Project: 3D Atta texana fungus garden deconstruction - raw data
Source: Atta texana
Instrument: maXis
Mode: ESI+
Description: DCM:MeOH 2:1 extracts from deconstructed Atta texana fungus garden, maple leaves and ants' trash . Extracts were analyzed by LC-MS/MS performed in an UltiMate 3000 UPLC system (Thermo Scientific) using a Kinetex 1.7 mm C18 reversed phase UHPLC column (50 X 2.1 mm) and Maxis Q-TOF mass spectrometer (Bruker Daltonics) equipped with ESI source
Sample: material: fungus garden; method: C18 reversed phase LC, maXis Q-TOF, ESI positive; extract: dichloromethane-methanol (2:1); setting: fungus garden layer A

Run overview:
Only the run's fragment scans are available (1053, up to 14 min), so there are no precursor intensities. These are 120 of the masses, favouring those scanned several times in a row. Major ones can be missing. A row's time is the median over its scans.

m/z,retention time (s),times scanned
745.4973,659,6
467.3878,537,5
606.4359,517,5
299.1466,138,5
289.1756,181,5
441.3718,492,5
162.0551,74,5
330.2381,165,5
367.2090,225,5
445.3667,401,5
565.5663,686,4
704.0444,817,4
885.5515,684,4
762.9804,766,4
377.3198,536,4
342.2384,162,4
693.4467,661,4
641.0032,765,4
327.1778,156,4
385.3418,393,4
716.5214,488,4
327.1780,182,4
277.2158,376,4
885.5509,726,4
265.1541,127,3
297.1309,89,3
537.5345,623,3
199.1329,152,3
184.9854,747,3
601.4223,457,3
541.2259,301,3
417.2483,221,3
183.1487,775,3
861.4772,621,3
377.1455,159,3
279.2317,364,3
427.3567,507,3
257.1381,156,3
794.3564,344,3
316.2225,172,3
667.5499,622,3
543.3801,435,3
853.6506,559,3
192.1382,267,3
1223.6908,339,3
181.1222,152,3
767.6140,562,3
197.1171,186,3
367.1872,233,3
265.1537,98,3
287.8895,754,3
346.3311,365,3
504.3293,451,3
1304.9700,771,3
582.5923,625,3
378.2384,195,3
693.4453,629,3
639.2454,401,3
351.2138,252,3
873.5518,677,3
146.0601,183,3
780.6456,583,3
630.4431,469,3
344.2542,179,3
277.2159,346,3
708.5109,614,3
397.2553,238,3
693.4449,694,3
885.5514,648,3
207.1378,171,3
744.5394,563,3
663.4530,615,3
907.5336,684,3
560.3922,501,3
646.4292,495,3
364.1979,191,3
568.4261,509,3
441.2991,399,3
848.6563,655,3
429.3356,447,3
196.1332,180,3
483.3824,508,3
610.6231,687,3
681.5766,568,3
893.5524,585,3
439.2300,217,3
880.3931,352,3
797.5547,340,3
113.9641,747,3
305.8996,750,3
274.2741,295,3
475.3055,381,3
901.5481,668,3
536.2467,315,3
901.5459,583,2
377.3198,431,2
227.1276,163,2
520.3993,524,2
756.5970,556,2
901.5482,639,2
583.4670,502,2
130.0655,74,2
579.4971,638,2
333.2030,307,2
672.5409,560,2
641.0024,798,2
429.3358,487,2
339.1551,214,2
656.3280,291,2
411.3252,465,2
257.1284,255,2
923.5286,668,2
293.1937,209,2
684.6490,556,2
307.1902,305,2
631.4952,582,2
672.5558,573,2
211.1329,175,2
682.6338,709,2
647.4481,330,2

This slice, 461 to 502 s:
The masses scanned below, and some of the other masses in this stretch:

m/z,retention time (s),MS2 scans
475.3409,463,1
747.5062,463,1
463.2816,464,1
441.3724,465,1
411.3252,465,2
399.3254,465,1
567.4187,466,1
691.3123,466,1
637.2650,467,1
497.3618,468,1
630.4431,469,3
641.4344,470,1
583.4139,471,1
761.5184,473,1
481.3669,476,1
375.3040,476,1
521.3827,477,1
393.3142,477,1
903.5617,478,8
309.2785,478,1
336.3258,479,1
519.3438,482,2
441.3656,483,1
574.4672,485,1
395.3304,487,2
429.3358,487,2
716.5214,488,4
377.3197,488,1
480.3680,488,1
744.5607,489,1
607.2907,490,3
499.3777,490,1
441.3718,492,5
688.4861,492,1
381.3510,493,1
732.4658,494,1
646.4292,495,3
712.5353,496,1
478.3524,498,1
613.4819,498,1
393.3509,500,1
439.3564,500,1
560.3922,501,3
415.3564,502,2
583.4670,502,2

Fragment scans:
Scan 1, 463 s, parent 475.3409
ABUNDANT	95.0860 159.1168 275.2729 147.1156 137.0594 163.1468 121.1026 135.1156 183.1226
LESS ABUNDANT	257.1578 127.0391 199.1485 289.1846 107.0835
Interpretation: Ion formula C29H47O5+; adduct and structure open.

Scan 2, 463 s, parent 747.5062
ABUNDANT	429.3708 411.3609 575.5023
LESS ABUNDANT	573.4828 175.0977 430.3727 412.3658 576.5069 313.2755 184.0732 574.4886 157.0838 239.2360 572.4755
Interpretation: No formula scored well. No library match.

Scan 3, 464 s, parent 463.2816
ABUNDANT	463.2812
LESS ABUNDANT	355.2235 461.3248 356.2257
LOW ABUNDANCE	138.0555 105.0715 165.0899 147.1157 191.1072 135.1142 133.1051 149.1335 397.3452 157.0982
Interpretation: Best ion formula, uncertain: C28H40NaO4+. Confidence 0.65. Class: Prenol lipids.
Peak formulas, by exact mass: 165.0899 = C10H13O2+; 191.1072 = C12H15O2+; 355.2235 = C21H32NaO3+ loss of C7H8O; 463.2812 = C28H40NaO4+ precursor
Chance of each structure for C28H40O4 [M+Na]+: Jiangxienone, CC(C)C(C)C=CC(C)C1CCC2C(=CC(=O)OC3(C)CCC=CC3=O)C(=O)CCC21C: 0.38; 6-deoxytolypodiol, COC(=O)c1ccc2c(c1)CC1C(C)(CCC3C1(C)CCC1C(C)(C)CCC(O)C13C)O2: 0.04; CC(C)C(C)CCC(C)C1C=CC2C(=CC(=O)OC3(C)CCC=CC3=O)C(=O)CCC21C (in silico): 0.03; not listed: 0.55

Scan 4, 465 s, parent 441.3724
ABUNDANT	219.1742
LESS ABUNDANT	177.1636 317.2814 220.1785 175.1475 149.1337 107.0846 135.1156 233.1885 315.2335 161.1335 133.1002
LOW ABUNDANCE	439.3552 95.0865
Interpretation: Likely formula C30H48O2 ([M+H]+, ion C30H49O2+). This scan alone may not settle the call. Confidence 0.86.
Peak formulas, by exact mass: 107.0846 = C8H11+; 133.1002 = C10H13+; 175.1475 = C13H19+; 177.1636 = C13H21+; 219.1742 = C15H23O+
Chance of each structure for C30H48O2 [M+H]+: 22-Hydoxy-2-hopen-1-one, CC(C)(O)C1CCC2(C)C1CCC1(C)C2CCC2C3(C)C(=O)C=CC(C)(C)C3CCC21C: 0.24; Soyaspongenol C, CC1(C)C=CC2(C)CCC3(C)C(=CCC4C5(C)CCC(O)C(C)(CO)C5CCC43C)C2C1: 0.11; not listed: 0.65

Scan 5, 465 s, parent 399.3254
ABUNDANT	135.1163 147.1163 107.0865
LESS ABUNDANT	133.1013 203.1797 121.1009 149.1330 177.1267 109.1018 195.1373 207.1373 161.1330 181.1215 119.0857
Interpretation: Best ion formula, uncertain: C27H43O2+. Confidence 0.82.
Peak formulas, by exact mass: 109.1018 = C8H13+; 119.0857 = C9H11+; 121.1009 = C9H13+; 133.1013 = C10H13+; 135.1163 = C10H15+; 147.1163 = C11H15+; 149.1330 = C11H17+; 161.1330 = C12H17+; 177.1267 = C12H17O+; 181.1215 = C11H17O2+; 195.1373 = C12H19O2+; 203.1797 = C15H23+ loss of C12H20O2; 207.1373 = C13H19O2+ loss of C14H24

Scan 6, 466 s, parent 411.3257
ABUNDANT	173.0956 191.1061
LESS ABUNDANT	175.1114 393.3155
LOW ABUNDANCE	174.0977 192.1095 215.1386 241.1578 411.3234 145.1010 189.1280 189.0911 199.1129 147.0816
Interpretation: Ion formula C28H43O2+; adduct and structure open. Confidence 1.00. Class: Steroids and steroid derivatives.
Peak formulas, by exact mass: 145.1010 = C11H13+; 173.0956 = C12H13O+; 175.1114 = C12H15O+; 189.0911 = C12H13O2+; 189.1280 = C13H17O+; 191.1061 = C12H15O2+; 241.1578 = C17H21O+ loss of C11H22O; 393.3155 = C28H41O+ loss of H2O; 411.3234 = C28H43O2+ precursor

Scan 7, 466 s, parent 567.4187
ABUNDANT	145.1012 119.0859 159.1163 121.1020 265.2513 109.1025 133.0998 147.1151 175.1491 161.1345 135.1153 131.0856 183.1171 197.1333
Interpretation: Likely formula C40H54O2 ([M+H]+, ion C40H55O2+).

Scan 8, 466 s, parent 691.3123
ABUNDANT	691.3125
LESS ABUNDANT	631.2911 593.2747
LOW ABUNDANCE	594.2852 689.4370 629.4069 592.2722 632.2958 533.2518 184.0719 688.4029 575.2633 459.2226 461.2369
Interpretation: Mass differences fit C2H4O2 to 631.2911. No formula scored well. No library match.

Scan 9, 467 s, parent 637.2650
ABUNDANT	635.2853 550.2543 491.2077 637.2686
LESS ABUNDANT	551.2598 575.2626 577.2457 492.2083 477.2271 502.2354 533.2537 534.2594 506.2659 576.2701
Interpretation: Mass differences fit C2H4O2 to 577.2457, C6H10O4 to 491.2077. No formula scored well. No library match.

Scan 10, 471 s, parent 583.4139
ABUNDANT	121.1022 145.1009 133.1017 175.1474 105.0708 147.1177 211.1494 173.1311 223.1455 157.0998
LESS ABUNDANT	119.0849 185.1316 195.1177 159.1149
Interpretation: Likely formula C40H54O3 ([M+H]+, ion C40H55O3+).

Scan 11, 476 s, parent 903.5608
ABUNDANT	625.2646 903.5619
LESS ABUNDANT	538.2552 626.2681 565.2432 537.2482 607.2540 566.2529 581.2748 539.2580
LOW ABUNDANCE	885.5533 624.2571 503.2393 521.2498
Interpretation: Best ion formula, uncertain: C55H75N4O7+. This scan alone may not settle the call. Confidence 0.79.
Peak formulas, by exact mass: 537.2482 = C32H33N4O4+; 538.2552 = C29H36N3O7+; 565.2432 = C33H33N4O5+; 566.2529 = C35H36NO6+; 581.2748 = C34H37N4O5+; 607.2540 = C35H35N4O6+; 625.2646 = C35H37N4O7+; 885.5533 = C55H73N4O6+ loss of H2O
Chance of each structure for C55H74N4O7 [M+H]+: C=Cc1c(C)c2cc3nc(c4c5nc(cc6[nH]c(cc1[nH]2)c(C)c6CC)C(C)=C5C(=O)OC4(O)C(=O)OC)C(CCC(=O)OCC=C(C)CCCC(C)CCCC(C)CCCC(C)C)C3C: 0.10; C=Cc1c(C)c2cc3nc(c4c5nc(cc6[nH]c(cc1[nH]2)c(C)c6CC)C(C)=C5C1(O)OOC41C(=O)OC)C(CCC(=O)OCC=C(C)CCCC(C)CCCC(C)CCCC(C)C)C3C: 0.05; not listed: 0.85

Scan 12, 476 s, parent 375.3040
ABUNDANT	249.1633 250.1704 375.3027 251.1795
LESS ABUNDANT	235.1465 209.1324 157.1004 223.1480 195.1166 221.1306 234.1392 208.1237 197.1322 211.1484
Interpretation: Best ion formula, uncertain: C28H39+. This scan alone may not settle the call. Confidence 0.76.
Peak formulas, by exact mass: 157.1004 = C12H13+; 195.1166 = C15H15+ loss of C13H24; 197.1322 = C15H17+ loss of C13H22; 208.1237 = C16H16+•; 209.1324 = C16H17+ loss of C12H22; 211.1484 = C16H19+ loss of C12H20; 223.1480 = C17H19+ loss of C11H20; 234.1392 = C18H18+•; 249.1633 = C19H21+ loss of C9H18; 250.1704 = C19H22+•; 251.1795 = C19H23+ loss of C9H16; 375.3027 = C28H39+ precursor

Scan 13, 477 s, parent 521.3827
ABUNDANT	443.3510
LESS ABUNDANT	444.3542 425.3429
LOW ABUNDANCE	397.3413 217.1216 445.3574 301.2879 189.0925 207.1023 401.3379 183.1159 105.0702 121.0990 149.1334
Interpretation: Likely formula C31H52O6 ([M+H]+, ion C31H53O6+). Confidence 0.82.
Peak formulas, by exact mass: 105.0702 = C8H9+; 183.1159 = C14H15+; 207.1023 = C12H15O3+; 217.1216 = C14H17O2+; 301.2879 = C22H37+; 425.3429 = C29H45O2+; 443.3510 = C29H47O3+ loss of C2H6O3
Chance of each structure for C31H52O6 [M+H]+: CC(=O)OC1CC(C)C(O)(CCC2=CC(=O)OC2)C2(CCCC(C)CCC(C)C)C(O)CCC(C)(C)C12: 0.17; not listed: 0.83

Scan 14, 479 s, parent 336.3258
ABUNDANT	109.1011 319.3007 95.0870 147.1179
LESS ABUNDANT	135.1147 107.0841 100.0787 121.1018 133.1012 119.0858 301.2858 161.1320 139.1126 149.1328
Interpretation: Ion formula C22H42NO+; adduct and structure open. This scan alone may not settle the call.

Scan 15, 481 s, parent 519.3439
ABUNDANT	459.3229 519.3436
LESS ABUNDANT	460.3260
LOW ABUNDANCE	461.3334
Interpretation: Ion formula C32H48NaO4+; adduct and structure open. Another ion of the same compound would help confirm this. Confidence 0.97.
Peak formulas, by exact mass: 459.3229 = C30H44NaO2+ loss of C2H4O2; 519.3436 = C32H48NaO4+ precursor

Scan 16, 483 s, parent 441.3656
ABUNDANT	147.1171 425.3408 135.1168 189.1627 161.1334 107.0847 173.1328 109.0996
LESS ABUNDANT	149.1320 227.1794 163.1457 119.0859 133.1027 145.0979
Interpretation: By mass alone: 173.1328 C13H17+, 149.1320 C11H17+, 147.1171 C11H15+, 135.1168 C10H15+, 119.0859 C9H11+, 107.0847 C8H11+. No formula scored well. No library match.

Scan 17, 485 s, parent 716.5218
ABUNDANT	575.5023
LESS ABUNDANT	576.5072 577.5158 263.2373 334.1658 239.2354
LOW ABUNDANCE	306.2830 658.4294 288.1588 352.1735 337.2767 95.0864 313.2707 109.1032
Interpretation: Fragments are those of a phosphatidylethanolamine. Mass fits PE 34:2, C39H74NO8P, as [M+H]+.
Peak formulas, by exact mass: 95.0864 = C7H11+; 263.2373 = C18H31O+; 288.1588 = C17H22NO3+; 334.1658 = C18H24NO5+; 575.5023 = C37H67O4+ loss of C2H8NO4P; 577.5158 = C37H69O4+ loss of C2H6NO4P

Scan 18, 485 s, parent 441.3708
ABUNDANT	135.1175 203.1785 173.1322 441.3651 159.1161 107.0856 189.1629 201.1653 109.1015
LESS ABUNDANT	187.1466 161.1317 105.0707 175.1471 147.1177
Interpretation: Formula candidates: C30H49O2+ 0.90. Under C30H49O2+: fragments: 203.1785 C15H23+, 189.1629 C14H21+, 175.1471 C13H19+, 173.1322 C13H17+, 161.1317 C12H17+, 159.1161 C12H15+, 147.1177 C11H15+, 135.1175 C10H15+, 109.1015 C8H13+, 107.0856 C8H11+, 105.0707 C8H9+. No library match.

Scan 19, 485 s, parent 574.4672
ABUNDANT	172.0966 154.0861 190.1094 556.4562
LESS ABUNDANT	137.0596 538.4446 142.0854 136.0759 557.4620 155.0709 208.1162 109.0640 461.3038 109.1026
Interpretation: Best ion formula, uncertain: C32H64NO7+. Confidence 0.80.
Peak formulas, by exact mass: 109.0640 = C7H9O+; 136.0759 = C8H10NO+; 137.0596 = C8H9O2+; 142.0854 = C7H12NO2+; 154.0861 = C8H12NO2+; 155.0709 = C8H11O3+; 172.0966 = C8H14NO3+; 538.4446 = C32H60NO5+ loss of 2 H2O; 556.4562 = C32H62NO6+ loss of H2O

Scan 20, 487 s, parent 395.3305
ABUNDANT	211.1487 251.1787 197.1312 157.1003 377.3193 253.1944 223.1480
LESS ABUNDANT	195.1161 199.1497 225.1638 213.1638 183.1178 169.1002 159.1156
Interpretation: Ion formula C28H43O+; adduct and structure open. Confidence 1.00. Class: Steroids and steroid derivatives.
Peak formulas, by exact mass: 157.1003 = C12H13+; 169.1002 = C13H13+; 195.1161 = C15H15+; 211.1487 = C16H19+ loss of C12H24O; 213.1638 = C16H21+ loss of C12H22O; 223.1480 = C17H19+ loss of C11H24O; 225.1638 = C17H21+ loss of C11H22O; 251.1787 = C19H23+ loss of C9H20O; 253.1944 = C19H25+ loss of C9H18O; 377.3193 = C28H41+ loss of H2O
Chance of each structure: Cerevisterol, CC(C)C(C)C=CC(C)C1CCC2C3=CC(O)C4(O)CC(O)CCC4(C)C3CCC21C as [M+H-2H2O]+: 0.17; ergosta-5,7,22,24(28)-tetraen-3beta-ol, C=C(C=CC(C)C1CCC2C3=CC=C4CC(O)CCC4(C)C3CCC21C)C(C)C as [M+H]+: 0.14; 2beta,3beta,12alpha-trihydroxyergosta-7,22-diene, CC(C)C(C)C=CC(C)C1CCC2C3=CCC4CC(O)C(O)CC4(C)C3CC(O)C21C as [M+H-2H2O]+: 0.06; not listed: 0.63

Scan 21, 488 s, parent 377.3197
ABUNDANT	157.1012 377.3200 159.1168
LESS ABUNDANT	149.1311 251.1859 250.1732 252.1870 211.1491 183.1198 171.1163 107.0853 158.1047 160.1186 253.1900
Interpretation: Ion formula C28H41+; adduct and structure open. This scan alone may not settle the call. Confidence 0.90.
Peak formulas, by exact mass: 107.0853 = C8H11+; 157.1012 = C12H13+; 159.1168 = C12H15+; 171.1163 = C13H15+; 252.1870 = C19H24+•; 377.3200 = C28H41+ precursor

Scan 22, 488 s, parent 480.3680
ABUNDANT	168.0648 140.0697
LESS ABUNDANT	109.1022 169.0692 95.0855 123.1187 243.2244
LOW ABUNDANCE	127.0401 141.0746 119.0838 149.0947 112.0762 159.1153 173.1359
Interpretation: Best ion formula, uncertain: C28H50NO5+. Confidence 0.84.
Peak formulas, by exact mass: 95.0855 = C7H11+; 112.0762 = C6H10NO+; 140.0697 = C7H10NO2+; 168.0648 = C8H10NO3+

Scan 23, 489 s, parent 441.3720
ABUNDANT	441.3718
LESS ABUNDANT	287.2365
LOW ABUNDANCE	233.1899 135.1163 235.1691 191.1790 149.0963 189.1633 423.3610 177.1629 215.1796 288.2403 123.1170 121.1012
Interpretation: Level 3: C30H48O2 | [M+H]+ | 11-oxo-alpha-amyrin or isomer | CC1CCC2(C)CCC3(C)C(=CC(=O)C4C5(C)CCC(O)C(C)(C)C5CCC43C)C2C1C. (Lipids and lipid-like molecules / Prenol lipids).
Peak formulas, by exact mass: 121.1012 = C9H13+; 123.1170 = C9H15+; 135.1163 = C10H15+; 149.0963 = C10H13O+; 177.1629 = C13H21+; 189.1633 = C14H21+; 191.1790 = C14H23+; 215.1796 = C16H23+; 233.1899 = C16H25O+; 235.1691 = C15H23O2+; 287.2365 = C20H31O+ loss of C10H18O; 423.3610 = C30H47O+ loss of H2O; 441.3718 = C30H49O2+ precursor

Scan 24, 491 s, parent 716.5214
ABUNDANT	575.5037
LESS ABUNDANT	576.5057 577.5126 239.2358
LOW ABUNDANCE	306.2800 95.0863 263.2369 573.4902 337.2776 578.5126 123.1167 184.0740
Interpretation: Lipid: PE 34:2 (C39H74NO8P, [M+H]+).
Peak formulas, by exact mass: 95.0863 = C7H11+; 123.1167 = C9H15+; 239.2358 = C16H31O+; 263.2369 = C18H31O+; 306.2800 = C20H36NO+; 573.4902 = C37H65O4+; 575.5037 = C37H67O4+ loss of C2H8NO4P

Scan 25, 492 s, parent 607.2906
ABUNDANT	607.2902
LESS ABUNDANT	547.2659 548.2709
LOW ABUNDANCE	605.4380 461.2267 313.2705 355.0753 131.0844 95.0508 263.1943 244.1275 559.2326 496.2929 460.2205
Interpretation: Best ion formula, uncertain: C36H39N4O5+. This scan alone may not settle the call.

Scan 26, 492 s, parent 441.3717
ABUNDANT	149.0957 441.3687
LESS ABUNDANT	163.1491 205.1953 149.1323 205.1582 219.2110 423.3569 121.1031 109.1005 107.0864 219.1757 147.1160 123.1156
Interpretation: By mass alone: 149.1323 C11H17+, 147.1160 C11H15+, 109.1005 C8H13+. No formula scored well. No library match.

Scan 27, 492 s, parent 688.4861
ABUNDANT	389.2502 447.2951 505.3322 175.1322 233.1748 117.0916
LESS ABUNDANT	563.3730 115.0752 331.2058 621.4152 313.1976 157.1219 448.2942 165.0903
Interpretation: By mass alone: 117.0916 C6H13O2+, 115.0752 C6H11O2+. No formula scored well. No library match.

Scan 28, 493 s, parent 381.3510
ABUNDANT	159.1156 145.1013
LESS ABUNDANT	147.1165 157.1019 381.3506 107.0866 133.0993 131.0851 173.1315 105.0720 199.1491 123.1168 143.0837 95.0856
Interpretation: Ion formula C28H45+; adduct and structure open. Confidence 0.97. Class: Steroids and steroid derivatives.
Peak formulas, by exact mass: 95.0856 = C7H11+; 123.1168 = C9H15+; 131.0851 = C10H11+; 145.1013 = C11H13+; 147.1165 = C11H15+; 157.1019 = C12H13+; 173.1315 = C13H17+; 381.3506 = C28H45+ precursor

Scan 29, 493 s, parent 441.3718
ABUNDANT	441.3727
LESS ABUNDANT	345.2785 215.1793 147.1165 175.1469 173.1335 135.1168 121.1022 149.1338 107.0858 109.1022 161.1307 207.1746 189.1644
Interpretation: Ion formula C30H49O2+; adduct and structure open.

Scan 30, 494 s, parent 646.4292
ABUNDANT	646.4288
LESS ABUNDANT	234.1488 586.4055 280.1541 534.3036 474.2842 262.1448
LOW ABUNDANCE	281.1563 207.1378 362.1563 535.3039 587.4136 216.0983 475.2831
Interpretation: Likely formula C35H61NO8 ([M+Na]+, ion C35H61NNaO8+). This scan alone may not settle the call. Confidence 0.70.
Peak formulas, by exact mass: 207.1378 = C13H19O2+; 216.0983 = C11H15NNaO2+; 234.1488 = C14H20NO2+; 262.1448 = C15H20NO3+; 280.1541 = C15H22NO4+; 362.1563 = C17H25NNaO6+; 474.2842 = C25H41NNaO6+ loss of C10H20O2; 534.3036 = C27H45NNaO8+ loss of C8H16; 586.4055 = C33H57NNaO6+ loss of C2H4O2; 587.4136 = C33H58NNaO6+•

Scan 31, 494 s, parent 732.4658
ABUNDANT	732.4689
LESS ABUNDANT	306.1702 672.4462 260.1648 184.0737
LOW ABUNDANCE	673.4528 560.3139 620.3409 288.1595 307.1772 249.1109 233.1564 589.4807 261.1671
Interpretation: Mass differences fit C2H4O2 to 672.4462. No formula scored well. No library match.

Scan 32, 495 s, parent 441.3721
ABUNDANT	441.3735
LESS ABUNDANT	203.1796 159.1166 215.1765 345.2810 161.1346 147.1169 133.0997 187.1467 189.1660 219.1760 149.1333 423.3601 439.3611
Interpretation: Ion formula C30H49O2+; adduct and structure open. This scan alone may not settle the call.

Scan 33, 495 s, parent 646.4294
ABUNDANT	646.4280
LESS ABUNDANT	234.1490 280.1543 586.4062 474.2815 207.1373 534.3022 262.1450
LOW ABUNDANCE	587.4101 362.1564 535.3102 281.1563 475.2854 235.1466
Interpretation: Likely formula C35H61NO8 ([M+Na]+, ion C35H61NNaO8+). This scan alone may not settle the call. Confidence 0.71.
Peak formulas, by exact mass: 207.1373 = C13H19O2+; 234.1490 = C14H20NO2+; 280.1543 = C15H22NO4+; 362.1564 = C17H25NNaO6+; 474.2815 = C25H41NNaO6+ loss of C10H20O2; 534.3022 = C27H45NNaO8+ loss of C8H16; 535.3102 = C27H46NNaO8+•; 586.4062 = C33H57NNaO6+ loss of C2H4O2; 646.4280 = C35H61NNaO8+ precursor

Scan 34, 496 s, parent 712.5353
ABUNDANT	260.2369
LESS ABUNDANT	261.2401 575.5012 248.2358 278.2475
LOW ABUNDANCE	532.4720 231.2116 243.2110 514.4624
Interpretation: Tentatively the lipid HexCer 34:3;O3 (C40H73NO9, [M+H]+). Confidence 0.58.
Peak formulas, by exact mass: 231.2116 = C17H27+; 243.2110 = C18H27+; 248.2358 = C17H30N+; 260.2369 = C18H30N+; 278.2475 = C18H32NO+; 514.4624 = C34H60NO2+ loss of C6H14O7; 532.4720 = C34H62NO3+ loss of C6H12O6; 575.5012 = C37H67O4+ loss of C3H7NO5

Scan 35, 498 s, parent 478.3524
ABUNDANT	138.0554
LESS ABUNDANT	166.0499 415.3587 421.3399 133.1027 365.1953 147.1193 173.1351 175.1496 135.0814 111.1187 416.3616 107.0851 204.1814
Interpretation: Ion formula C28H48NO5+; adduct and structure open.

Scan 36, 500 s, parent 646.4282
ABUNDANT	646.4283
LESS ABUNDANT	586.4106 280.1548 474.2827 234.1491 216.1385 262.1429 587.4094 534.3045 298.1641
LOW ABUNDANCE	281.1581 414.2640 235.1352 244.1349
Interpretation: Likely formula C35H61NO8 ([M+Na]+, ion C35H61NNaO8+). Confidence 0.73.
Peak formulas, by exact mass: 216.1385 = C14H18NO+; 234.1491 = C14H20NO2+; 235.1352 = C17H17N+•; 262.1429 = C15H20NO3+; 280.1548 = C15H22NO4+; 298.1641 = C15H24NO5+; 474.2827 = C25H41NNaO6+ loss of C10H20O2; 534.3045 = C27H45NNaO8+ loss of C8H16; 586.4106 = C35H56NO6+; 646.4283 = C35H61NNaO8+ precursor

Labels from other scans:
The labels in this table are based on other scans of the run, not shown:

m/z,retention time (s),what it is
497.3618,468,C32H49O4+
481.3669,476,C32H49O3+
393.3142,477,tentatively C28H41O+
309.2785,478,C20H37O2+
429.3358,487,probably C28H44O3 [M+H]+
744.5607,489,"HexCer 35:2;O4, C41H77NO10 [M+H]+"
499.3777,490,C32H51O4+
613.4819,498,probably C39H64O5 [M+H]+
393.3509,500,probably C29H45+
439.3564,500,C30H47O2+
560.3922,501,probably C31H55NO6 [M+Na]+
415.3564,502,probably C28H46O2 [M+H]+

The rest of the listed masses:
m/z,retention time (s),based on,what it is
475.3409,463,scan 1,probably C29H47O5+
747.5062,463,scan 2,unknown
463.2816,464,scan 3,tentatively C28H40NaO4+
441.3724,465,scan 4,probably C30H48O2 [M+H]+
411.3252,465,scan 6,C28H43O2+
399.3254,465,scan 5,tentatively C27H43O2+
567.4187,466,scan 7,probably C40H54O2 [M+H]+
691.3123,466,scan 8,unknown
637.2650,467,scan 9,unknown
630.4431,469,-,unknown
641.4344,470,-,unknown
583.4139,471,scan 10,probably C40H54O3 [M+H]+
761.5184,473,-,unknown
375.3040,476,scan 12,tentatively C28H39+
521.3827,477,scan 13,probably C31H52O6 [M+H]+
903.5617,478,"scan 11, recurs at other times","tentatively C55H75N4O7+ (perhaps background, or a peak's tail)"
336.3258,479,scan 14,probably C22H42NO+
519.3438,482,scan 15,probably C32H48NaO4+
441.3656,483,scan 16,unknown
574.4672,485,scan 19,tentatively C32H64NO7+
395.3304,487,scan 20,C28H43O+
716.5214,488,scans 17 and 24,"PE 34:2, C39H74NO8P [M+H]+"
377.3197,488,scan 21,probably C28H41+
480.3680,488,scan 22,tentatively C28H50NO5+
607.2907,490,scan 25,tentatively C36H39N4O5+
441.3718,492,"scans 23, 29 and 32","tentatively 11-oxo-alpha-amyrin or an isomer, C30H48O2 [M+H]+"
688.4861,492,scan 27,unknown
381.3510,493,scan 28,C28H45+
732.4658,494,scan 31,unknown
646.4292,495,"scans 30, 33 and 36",probably C35H61NO8 [M+Na]+
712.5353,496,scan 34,"tentatively HexCer 34:3;O3, C40H73NO9 [M+H]+"
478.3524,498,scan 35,probably C28H48NO5+
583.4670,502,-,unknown